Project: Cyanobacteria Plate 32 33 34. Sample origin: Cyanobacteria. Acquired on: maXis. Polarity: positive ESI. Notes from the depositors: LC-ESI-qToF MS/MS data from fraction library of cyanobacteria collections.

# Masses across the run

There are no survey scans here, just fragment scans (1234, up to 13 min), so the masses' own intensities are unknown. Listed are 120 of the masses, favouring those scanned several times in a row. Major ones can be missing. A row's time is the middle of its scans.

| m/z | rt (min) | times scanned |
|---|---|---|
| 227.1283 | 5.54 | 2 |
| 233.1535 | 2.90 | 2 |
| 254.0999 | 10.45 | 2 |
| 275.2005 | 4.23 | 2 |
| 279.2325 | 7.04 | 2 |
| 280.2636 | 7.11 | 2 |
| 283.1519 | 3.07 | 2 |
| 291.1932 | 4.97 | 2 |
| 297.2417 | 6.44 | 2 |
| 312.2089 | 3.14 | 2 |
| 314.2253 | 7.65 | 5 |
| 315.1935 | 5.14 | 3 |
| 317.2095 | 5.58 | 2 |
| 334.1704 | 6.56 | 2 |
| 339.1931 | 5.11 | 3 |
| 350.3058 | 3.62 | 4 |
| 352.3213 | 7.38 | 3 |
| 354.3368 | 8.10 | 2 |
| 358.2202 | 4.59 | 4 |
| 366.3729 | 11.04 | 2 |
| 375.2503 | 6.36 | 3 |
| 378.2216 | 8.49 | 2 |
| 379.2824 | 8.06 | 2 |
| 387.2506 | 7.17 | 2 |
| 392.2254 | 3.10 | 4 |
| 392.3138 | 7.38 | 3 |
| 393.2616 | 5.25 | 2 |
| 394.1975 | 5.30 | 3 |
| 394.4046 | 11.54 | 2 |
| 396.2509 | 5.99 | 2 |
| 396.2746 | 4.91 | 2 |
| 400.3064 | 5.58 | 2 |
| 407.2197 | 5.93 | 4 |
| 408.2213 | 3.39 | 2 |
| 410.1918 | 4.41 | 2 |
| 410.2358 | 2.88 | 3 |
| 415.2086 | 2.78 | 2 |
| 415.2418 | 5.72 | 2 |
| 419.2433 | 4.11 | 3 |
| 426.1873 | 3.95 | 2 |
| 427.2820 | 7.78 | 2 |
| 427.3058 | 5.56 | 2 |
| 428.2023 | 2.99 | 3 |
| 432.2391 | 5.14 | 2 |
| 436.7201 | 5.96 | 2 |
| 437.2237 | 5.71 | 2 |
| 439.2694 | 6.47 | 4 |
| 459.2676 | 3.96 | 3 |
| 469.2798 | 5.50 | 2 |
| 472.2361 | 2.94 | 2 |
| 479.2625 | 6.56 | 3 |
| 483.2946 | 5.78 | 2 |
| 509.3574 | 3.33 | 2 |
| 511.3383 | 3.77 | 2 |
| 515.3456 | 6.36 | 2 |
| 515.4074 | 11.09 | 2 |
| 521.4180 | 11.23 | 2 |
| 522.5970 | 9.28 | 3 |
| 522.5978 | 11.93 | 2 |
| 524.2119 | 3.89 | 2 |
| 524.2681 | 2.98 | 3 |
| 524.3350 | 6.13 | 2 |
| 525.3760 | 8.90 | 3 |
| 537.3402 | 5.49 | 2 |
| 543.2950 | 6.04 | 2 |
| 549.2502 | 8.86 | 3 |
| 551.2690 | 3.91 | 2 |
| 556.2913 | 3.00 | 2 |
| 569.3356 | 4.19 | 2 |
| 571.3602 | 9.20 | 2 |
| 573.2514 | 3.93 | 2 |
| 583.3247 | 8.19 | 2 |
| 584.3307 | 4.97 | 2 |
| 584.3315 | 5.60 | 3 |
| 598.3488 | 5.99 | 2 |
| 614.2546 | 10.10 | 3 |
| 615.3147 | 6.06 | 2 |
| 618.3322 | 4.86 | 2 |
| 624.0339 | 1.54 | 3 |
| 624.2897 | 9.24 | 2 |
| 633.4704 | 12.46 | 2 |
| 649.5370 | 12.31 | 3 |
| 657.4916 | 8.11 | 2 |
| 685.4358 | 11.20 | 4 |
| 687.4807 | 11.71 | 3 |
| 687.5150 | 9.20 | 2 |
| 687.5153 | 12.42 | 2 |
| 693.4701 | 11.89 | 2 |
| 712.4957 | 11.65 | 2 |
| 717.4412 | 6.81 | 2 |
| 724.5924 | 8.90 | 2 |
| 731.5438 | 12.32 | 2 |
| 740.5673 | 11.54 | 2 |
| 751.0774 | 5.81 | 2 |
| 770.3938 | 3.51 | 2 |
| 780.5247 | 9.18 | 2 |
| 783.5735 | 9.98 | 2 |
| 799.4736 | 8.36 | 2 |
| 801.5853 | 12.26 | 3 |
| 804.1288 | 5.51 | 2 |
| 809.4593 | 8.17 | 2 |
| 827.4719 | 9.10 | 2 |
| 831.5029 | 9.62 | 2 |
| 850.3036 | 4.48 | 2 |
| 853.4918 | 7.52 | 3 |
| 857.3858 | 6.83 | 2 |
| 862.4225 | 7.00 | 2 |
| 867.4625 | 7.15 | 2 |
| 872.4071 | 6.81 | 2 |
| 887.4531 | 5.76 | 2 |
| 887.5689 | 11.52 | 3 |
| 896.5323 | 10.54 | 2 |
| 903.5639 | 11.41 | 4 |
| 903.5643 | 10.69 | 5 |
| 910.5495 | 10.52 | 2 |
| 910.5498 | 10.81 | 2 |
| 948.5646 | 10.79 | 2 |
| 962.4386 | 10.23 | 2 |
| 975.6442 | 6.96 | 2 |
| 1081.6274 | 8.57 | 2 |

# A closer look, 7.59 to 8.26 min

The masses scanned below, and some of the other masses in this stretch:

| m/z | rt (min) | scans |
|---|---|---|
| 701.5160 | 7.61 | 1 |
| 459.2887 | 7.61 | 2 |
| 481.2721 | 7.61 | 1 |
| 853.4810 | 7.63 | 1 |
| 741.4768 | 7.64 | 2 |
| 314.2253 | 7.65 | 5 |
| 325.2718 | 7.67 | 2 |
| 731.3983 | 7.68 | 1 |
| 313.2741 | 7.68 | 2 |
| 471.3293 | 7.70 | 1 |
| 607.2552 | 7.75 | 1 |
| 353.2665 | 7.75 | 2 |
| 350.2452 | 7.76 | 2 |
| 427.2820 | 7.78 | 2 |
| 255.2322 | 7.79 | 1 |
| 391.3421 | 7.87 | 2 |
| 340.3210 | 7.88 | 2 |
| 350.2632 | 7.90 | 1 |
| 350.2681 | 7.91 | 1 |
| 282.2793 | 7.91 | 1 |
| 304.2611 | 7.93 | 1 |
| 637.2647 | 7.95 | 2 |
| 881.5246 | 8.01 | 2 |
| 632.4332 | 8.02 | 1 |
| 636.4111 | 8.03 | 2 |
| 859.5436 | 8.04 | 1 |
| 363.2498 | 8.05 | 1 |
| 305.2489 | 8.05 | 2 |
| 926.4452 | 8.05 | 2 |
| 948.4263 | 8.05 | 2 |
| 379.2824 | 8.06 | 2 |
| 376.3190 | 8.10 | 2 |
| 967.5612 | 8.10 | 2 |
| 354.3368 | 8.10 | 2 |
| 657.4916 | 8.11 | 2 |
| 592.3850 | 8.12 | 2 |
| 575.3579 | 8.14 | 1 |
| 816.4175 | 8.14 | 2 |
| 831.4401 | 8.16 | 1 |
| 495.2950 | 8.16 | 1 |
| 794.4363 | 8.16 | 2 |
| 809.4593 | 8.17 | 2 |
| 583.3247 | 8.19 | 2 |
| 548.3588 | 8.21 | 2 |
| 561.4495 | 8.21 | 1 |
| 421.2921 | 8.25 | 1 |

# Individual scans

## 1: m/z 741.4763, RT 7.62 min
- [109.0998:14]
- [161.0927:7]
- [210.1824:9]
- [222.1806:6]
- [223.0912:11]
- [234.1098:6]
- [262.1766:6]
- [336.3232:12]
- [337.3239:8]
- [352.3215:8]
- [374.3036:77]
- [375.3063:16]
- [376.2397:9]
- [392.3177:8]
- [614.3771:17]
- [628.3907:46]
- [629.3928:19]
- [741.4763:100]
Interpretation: Not annotated.

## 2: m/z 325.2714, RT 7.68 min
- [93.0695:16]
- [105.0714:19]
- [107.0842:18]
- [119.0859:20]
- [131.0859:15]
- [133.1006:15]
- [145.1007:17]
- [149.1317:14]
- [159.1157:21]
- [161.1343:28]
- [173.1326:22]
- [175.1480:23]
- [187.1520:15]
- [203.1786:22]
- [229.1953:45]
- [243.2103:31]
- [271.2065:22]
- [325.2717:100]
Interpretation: By mass alone: 149.1317 C11H17+, 119.0859 C9H11+, 93.0695 C7H9+.

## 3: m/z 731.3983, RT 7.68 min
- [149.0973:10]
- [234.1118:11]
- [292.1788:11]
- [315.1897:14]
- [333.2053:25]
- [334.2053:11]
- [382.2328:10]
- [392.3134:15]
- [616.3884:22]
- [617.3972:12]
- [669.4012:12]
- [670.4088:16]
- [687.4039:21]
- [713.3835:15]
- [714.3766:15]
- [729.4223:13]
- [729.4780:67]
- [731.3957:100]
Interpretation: Precursor loses H2O to 713.3835, CO2 to 687.4039.

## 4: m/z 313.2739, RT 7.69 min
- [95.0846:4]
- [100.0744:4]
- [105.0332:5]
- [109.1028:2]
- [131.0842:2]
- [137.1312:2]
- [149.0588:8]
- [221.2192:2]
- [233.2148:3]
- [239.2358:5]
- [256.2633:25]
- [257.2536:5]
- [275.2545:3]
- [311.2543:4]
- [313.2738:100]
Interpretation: Tentative composition C19H37O3+.

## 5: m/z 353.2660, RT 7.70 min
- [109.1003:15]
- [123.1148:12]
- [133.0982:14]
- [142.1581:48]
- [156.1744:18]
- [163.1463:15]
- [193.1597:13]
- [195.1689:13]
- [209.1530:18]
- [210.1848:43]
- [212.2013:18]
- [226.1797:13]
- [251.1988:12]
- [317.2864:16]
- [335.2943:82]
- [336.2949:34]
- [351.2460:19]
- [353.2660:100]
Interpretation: Tentative composition C19H38NaO4+. This scan alone may not settle the call. Much of the strong signal is not assigned to this ion.

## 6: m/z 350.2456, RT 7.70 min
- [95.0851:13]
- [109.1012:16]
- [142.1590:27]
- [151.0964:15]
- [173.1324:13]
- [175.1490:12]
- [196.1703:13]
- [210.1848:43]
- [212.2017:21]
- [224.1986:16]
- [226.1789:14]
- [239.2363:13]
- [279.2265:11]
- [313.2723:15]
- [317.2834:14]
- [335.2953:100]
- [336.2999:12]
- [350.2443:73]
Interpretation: By mass alone: 173.1324 C13H17+, 142.1590 C9H20N+, 109.1012 C8H13+, 95.0851 C7H11+.

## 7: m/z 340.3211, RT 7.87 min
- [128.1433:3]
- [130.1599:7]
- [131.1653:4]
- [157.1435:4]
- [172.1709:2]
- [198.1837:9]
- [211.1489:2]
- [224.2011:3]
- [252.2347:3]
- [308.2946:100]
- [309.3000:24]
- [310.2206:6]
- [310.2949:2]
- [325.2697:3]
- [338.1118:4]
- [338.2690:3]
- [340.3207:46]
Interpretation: Precursor loses CH4O to 308.2946. By mass alone: 130.1599 C8H20N+. Ranked ion formulas (unconfirmed): C21H42NO2+ 0.28.

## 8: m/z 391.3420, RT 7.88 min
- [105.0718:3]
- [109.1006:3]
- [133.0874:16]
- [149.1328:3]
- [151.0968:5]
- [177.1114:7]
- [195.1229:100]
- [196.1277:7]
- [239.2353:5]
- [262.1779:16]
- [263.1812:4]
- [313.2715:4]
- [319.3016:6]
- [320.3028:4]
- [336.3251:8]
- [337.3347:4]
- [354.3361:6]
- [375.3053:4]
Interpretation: Tentative composition C22H47O5+. Another ion of the same compound would help confirm this. Confidence 0.82.
Assigned peaks:
- 313.2715: C19H37O3+
- 195.1229: C8H19O5+
- 151.0968: C6H15O4+

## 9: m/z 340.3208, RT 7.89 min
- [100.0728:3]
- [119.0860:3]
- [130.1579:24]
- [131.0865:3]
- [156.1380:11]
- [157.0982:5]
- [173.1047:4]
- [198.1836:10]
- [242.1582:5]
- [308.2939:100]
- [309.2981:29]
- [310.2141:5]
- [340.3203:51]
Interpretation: Ion C21H42NO2+, likely [M+H]+ of C21H41NO2; structure open. Confidence 0.97.
Assigned peaks:
- 340.3203: C21H42NO2+ precursor
- 308.2939: C20H38NO+ (CH4O lost)
- 156.1380: C9H18NO+
- 130.1579: C8H20N+

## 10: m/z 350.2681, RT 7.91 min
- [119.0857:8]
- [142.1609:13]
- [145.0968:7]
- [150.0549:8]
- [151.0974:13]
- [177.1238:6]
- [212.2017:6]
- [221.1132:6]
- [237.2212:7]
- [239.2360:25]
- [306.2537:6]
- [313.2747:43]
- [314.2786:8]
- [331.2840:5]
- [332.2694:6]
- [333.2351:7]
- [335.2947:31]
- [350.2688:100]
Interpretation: Tentative composition C19H37NNaO3+. Another ion of the same compound would help confirm this. Confidence 0.52.
Assigned peaks:
- 313.2747: C19H37O3+ (NNa lost)
- 239.2360: C16H31O+
- 237.2212: C16H29O+
- 221.1132: C11H18NaO3+
- 212.2017: C13H26NO+
- 177.1238: C10H18NaO+
- 119.0857: C9H11+

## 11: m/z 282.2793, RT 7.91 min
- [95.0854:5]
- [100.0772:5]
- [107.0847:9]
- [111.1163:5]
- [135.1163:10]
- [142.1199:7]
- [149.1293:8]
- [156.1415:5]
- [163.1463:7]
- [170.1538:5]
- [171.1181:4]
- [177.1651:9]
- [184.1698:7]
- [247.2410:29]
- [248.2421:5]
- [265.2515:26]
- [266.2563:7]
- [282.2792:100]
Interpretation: Ion C18H36NO+, likely [M+H]+ of C18H35NO; structure open. Confidence 0.89.
Assigned peaks:
- 282.2792: C18H36NO+ precursor
- 265.2515: C18H33O+ (NH3 lost)
- 247.2410: C18H31+ (H2O + NH3 lost)
- 184.1698: C11H22NO+ (C7H14 lost)
- 170.1538: C10H20NO+
- 135.1163: C10H15+
- 111.1163: C8H15+
- 107.0847: C8H11+
- 95.0854: C7H11+

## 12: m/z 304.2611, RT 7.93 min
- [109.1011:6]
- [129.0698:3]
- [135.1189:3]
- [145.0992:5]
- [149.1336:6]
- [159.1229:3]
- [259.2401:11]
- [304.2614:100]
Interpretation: Comes out with scan 11, and together they fit one molecule, C18H35NO, as [M+H]+ there and [M+Na]+ here. Tentatively the lipid FA 18:1 amide (C18H35NO, [M+Na]+). Confidence 0.52.
Assigned peaks:
- 304.2614: C18H35NNaO+ precursor
- 109.1011: C8H13+

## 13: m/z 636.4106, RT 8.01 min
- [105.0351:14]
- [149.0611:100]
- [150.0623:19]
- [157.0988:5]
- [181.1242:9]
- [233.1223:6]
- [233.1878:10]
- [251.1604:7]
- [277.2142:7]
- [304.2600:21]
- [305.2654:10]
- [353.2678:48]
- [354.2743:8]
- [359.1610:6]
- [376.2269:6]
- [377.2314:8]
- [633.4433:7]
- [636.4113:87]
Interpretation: Tentative composition C35H58NO9+. This scan alone may not settle the call.

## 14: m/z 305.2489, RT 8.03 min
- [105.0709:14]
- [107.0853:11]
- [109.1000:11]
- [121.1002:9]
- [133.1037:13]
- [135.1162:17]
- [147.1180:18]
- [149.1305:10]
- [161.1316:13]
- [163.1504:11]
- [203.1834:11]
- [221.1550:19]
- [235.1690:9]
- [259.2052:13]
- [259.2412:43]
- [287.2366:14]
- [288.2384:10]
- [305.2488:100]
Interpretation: Ion formula C20H33O2+; adduct and structure open. Confidence 1.00.
Assigned peaks:
- 305.2488: C20H33O2+ precursor
- 287.2366: C20H31O+ (H2O lost)
- 259.2412: C19H31+ (CH2O2 lost)
- 259.2052: C18H27O+ (C2H6O lost)
- 235.1690: C15H23O2+ (C5H10 lost)
- 161.1316: C12H17+
- 135.1162: C10H15+
- 121.1002: C9H13+
- 107.0853: C8H11+
- 105.0709: C8H9+

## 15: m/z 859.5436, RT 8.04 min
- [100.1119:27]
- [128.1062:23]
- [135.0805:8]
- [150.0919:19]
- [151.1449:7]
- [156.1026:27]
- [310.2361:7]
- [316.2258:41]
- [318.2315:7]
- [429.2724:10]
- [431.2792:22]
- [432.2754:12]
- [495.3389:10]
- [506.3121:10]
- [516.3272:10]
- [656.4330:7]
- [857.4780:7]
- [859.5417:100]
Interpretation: By mass alone: 156.1026 C8H14NO2+, 150.0919 C9H12NO+, 100.1119 C6H14N+.

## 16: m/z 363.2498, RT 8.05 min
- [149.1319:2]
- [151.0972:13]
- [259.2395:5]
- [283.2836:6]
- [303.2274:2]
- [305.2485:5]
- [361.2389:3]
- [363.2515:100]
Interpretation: Tentative composition C20H36NaO4+. This scan alone may not settle the call. Confidence 0.77.
Assigned peaks:
- 363.2515: C20H36NaO4+ precursor
- 305.2485: C20H33O2+
- 303.2274: C18H32NaO2+ (C2H4O2 lost)
- 151.0972: C6H15O4+
- 149.1319: C11H17+

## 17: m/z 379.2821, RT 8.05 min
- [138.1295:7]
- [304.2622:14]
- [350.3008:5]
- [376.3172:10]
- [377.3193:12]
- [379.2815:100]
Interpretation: Ion formula C21H40NaO4+; adduct and structure open. Another ion of the same compound would help confirm this.

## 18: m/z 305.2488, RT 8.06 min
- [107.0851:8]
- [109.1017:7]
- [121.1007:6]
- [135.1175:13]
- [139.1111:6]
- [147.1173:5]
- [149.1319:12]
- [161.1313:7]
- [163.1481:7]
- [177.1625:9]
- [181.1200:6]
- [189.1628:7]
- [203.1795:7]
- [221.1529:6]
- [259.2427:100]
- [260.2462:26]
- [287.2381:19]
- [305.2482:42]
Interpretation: Ion formula C20H33O2+; adduct and structure open. Confidence 1.00.
Assigned peaks:
- 305.2482: C20H33O2+ precursor
- 287.2381: C20H31O+ (H2O lost)
- 259.2427: C19H31+ (CH2O2 lost)
- 221.1529: C14H21O2+ (C6H12 lost)
- 203.1795: C15H23+
- 189.1628: C14H21+
- 177.1625: C13H21+
- 163.1481: C12H19+
- 161.1313: C12H17+
- 149.1319: C11H17+
- 147.1173: C11H15+
- 139.1111: C9H15O+
- 135.1175: C10H15+
- 121.1007: C9H13+
- 109.1017: C8H13+
- 107.0851: C8H11+

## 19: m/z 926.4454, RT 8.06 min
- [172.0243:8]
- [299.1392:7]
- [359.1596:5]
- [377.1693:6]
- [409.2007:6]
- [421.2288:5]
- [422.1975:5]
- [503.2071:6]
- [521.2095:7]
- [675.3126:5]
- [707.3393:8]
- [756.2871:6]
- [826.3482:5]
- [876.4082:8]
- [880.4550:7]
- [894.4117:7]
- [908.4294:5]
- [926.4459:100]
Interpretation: Likely Hoiamide A, CCCC(C)C(O)C(C)C1OC(=O)C(C(C)O)NC(=O)C(C(C)C)OC(=O)C(C)C(O)C(C(C)CC)NC(=O)C2(C)CSC(=N2)C2(C)CSC(=N2)c2csc(n2)CC(OC)C1C (C44H71N5O10S3, [M+H]+). Confidence 0.83.
Possible structures for C44H71N5O10S3 [M+H]+ (probability):
- Hoiamide A, CCCC(C)C(O)C(C)C1OC(=O)C(C(C)O)NC(=O)C(C(C)C)OC(=O)C(C)C(O)C(C(C)CC)NC(=O)C2(C)CSC(=N2)C2(C)CSC(=N2)c2csc(n2)CC(OC)C1C (83%)
- something else (17%)
Assigned peaks:
- 926.4459: C44H72N5O10S3+ precursor
- 908.4294: C44H70N5O9S3+ (H2O lost)
- 894.4117: C43H68N5O9S3+ (CH4O lost)
- 880.4550: C43H70N5O10S2+ (CH2S lost)
- 876.4082: C43H66N5O8S3+
- 826.3482: C39H60N3O10S3+
- 756.2871: C36H54NO10S3+

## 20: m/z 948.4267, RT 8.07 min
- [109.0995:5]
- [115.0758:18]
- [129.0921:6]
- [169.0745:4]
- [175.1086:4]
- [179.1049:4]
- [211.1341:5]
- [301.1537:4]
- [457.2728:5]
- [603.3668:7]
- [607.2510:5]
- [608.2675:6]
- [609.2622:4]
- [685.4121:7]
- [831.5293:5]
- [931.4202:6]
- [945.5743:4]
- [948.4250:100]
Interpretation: Elutes with scan 19, and the two masses fit one molecule, C44H71N5O10S3, as [M+H]+ there and [M+Na]+ here. Likely Hoiamide A, CCCC(C)C(O)C(C)C1OC(=O)C(C(C)O)NC(=O)C(C(C)C)OC(=O)C(C)C(O)C(C(C)CC)NC(=O)C2(C)CSC(=N2)C2(C)CSC(=N2)c2csc(n2)CC(OC)C1C (C44H71N5O10S3, [M+Na]+). Another ion of the same compound would help confirm this. Confidence 0.77.
Assigned peaks:
- 948.4250: C44H71N5NaO10S3+ precursor
- 931.4202: C44H70N5NaO9S3+•
- 211.1341: C12H19O3+
- 179.1049: C9H16NaO2+
- 115.0758: C6H11O2+

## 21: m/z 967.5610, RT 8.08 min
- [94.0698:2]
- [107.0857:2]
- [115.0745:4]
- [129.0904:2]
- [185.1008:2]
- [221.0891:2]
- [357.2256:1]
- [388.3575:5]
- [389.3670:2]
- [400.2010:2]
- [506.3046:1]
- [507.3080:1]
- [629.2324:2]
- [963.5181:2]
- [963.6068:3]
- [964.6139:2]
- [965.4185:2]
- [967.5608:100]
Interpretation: By mass alone: 107.0857 C8H11+.

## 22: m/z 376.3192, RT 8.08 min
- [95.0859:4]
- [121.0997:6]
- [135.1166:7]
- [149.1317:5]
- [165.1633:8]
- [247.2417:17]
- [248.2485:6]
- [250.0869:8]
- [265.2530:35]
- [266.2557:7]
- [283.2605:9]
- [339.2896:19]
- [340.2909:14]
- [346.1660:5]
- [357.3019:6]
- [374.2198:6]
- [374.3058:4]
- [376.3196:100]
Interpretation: By mass alone: 165.1633 C12H21+, 135.1166 C10H15+, 95.0859 C7H11+. Ranked ion formulas (unconfirmed): C24H42NO2+ 0.11.

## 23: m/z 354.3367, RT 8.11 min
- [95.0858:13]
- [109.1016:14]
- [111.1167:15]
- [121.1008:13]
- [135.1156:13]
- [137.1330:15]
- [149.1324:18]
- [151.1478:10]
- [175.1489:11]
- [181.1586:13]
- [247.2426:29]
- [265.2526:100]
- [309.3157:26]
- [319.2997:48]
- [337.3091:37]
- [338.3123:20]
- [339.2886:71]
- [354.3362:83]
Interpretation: Ion formula C22H44NO2+; adduct and structure open. Confidence 0.96.
Assigned peaks:
- 354.3362: C22H44NO2+ precursor
- 337.3091: C22H41O2+ (NH3 lost)
- 319.2997: C22H39O+ (H2O + NH3 lost)
- 309.3157: C21H41O+ (CH3NO lost)
- 265.2526: C18H33O+ (C4H11NO lost)
- 181.1586: C12H21O+
- 175.1489: C13H19+
- 151.1478: C11H19+
- 149.1324: C11H17+
- 137.1330: C10H17+
- 121.1008: C9H13+
- 111.1167: C8H15+
- 109.1016: C8H13+
- 95.0858: C7H11+

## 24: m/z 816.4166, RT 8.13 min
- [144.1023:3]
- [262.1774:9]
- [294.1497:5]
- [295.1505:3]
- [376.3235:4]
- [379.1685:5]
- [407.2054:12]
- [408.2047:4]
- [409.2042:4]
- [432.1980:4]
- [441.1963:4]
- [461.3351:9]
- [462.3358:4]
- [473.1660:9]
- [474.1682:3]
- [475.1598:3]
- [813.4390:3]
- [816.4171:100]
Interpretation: By mass alone: 144.1023 C7H14NO2+.

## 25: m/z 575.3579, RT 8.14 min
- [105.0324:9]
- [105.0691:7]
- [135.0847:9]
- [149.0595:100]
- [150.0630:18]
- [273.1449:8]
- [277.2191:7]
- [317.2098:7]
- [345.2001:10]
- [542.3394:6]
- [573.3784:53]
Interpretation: Ion formula C33H51O8+; adduct and structure open. Another ion of the same compound would help confirm this. Confidence 0.95.
Assigned peaks:
- 317.2098: C20H29O3+
- 149.0595: C9H9O2+
- 105.0691: C8H9+
- 105.0324: C7H5O+

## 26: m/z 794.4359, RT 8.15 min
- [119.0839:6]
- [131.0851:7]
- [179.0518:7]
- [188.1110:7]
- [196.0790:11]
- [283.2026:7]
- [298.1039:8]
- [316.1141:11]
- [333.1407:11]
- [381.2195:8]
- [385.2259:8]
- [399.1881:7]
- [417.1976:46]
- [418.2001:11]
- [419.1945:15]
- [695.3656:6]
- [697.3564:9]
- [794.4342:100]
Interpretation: By mass alone: 131.0851 C10H11+.

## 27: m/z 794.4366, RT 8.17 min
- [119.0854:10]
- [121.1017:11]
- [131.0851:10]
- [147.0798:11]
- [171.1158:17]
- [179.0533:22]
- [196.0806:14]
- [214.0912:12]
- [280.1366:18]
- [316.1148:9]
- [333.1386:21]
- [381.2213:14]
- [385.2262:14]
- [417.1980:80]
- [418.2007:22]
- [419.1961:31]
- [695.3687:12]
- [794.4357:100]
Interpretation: By mass alone: 131.0851 C10H11+, 121.1017 C9H13+, 119.0854 C9H11+.

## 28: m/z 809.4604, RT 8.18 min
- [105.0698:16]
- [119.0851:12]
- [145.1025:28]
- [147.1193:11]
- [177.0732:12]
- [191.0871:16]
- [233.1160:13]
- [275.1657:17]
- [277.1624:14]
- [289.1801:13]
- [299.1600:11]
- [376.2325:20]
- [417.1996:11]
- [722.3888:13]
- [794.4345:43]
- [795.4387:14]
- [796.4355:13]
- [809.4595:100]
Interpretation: By mass alone: 119.0851 C9H11+, 105.0698 C8H9+.

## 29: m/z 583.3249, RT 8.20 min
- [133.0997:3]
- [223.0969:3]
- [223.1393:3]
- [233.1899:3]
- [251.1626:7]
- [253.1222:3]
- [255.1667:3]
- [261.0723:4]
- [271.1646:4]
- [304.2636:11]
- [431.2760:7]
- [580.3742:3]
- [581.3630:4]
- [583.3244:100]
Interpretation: Tentative composition C32H48NaO8+. Confidence 0.76.
Assigned peaks:
- 583.3244: C32H48NaO8+ precursor
- 261.0723: C12H14NaO5+
- 253.1222: C17H17O2+
- 233.1899: C16H25O+
- 223.0969: C12H15O4+

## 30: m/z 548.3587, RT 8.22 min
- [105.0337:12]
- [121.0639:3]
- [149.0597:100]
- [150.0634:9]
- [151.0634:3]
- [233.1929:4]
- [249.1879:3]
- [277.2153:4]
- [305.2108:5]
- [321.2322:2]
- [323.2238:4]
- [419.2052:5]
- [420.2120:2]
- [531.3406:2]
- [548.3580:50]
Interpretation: Ion C31H50NO7+, likely [M+NH4]+ of C31H46O7; structure open. Confidence 0.95. Class: Benzene and substituted derivatives.
Possible structures for C31H46O7 [M+NH4]+ (probability):
- CC(C)(C)CC(C)(C)c1ccc(OCCOCCOCCOCCOCCOC(=O)c2ccccc2)cc1 (in silico) (16%)
- CCCCCCCCc1ccc(OCCOCCOCCOCCOCCOC(=O)c2ccccc2)cc1 (14%)
- something else (70%)
Assigned peaks:
- 548.3580: C31H50NO7+ precursor
- 419.2052: C23H31O7+
- 305.2108: C19H29O3+
- 277.2153: C18H29O2+
- 149.0597: C9H9O2+
- 105.0337: C7H5O+

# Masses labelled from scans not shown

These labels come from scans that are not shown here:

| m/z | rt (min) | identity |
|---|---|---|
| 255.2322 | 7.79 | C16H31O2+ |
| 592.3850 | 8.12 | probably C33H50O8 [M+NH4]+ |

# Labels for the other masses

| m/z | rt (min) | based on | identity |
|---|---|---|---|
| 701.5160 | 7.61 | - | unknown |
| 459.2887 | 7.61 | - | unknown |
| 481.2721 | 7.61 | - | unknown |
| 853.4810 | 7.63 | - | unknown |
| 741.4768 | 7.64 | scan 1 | unknown |
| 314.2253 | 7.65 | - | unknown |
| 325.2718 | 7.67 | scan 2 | unknown |
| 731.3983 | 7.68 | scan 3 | unknown |
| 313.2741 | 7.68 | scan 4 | tentatively C19H37O3+ |
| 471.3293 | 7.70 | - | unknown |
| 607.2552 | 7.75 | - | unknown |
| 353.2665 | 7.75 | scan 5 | tentatively C19H38NaO4+ (the spectrum may be mixed) |
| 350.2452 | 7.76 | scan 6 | unknown |
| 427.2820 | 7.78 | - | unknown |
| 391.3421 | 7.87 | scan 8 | tentatively C22H47O5+ |
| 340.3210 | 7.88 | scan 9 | probably C21H41NO2 [M+H]+ |
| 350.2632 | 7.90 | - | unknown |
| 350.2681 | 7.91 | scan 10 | tentatively C19H37NNaO3+ |
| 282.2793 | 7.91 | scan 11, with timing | probably [M+H]+ of the molecule that gives 304.2611 (tentatively FA 18:1 amide), usually a lab contaminant |
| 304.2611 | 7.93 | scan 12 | tentatively FA 18:1 amide, C18H35NO [M+Na]+, usually a lab contaminant |
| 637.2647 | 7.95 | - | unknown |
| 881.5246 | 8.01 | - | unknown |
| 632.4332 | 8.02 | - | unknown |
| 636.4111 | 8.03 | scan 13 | tentatively C35H58NO9+ |
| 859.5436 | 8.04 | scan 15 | unknown |
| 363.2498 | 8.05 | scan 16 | tentatively C20H36NaO4+ |
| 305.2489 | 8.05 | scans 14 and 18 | C20H33O2+ |
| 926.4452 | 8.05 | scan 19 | likely Hoiamide A, C44H71N5O10S3 [M+H]+ |
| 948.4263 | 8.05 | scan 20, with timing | probably [M+Na]+ of the molecule that gives 926.4452 (likely Hoiamide A) |
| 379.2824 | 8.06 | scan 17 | probably C21H40NaO4+ |
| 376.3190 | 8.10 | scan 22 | unknown |
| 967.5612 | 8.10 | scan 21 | unknown |
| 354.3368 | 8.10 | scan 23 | C22H44NO2+ |
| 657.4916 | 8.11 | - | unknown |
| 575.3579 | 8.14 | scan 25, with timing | probably [M+H]+ of the molecule that gives 592.3850 (C33H50O8) |
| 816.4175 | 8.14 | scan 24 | unknown |
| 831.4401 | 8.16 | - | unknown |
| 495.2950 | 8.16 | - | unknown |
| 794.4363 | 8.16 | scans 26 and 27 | unknown |
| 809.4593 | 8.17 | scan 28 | unknown |
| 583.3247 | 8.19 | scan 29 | tentatively C32H48NaO8+ |
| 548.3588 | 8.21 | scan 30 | probably C31H46O7 [M+NH4]+ |
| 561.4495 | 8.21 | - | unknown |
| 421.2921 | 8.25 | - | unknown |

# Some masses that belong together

- At 7.93 min, 2 masses probably come from one molecule, tentatively FA 18:1 amide (C18H35NO), usually a lab contaminant: 304.2611 [M+Na]+ and 282.2793 [M+H]+.
- At 8.05 min, 2 masses probably come from one molecule, likely Hoiamide A (C44H71N5O10S3): 926.4452 [M+H]+ and 948.4263 [M+Na]+.
- At 8.12 min, 2 masses probably come from one molecule, C33H50O8: 592.3850 [M+NH4]+ and 575.3579 [M+H]+.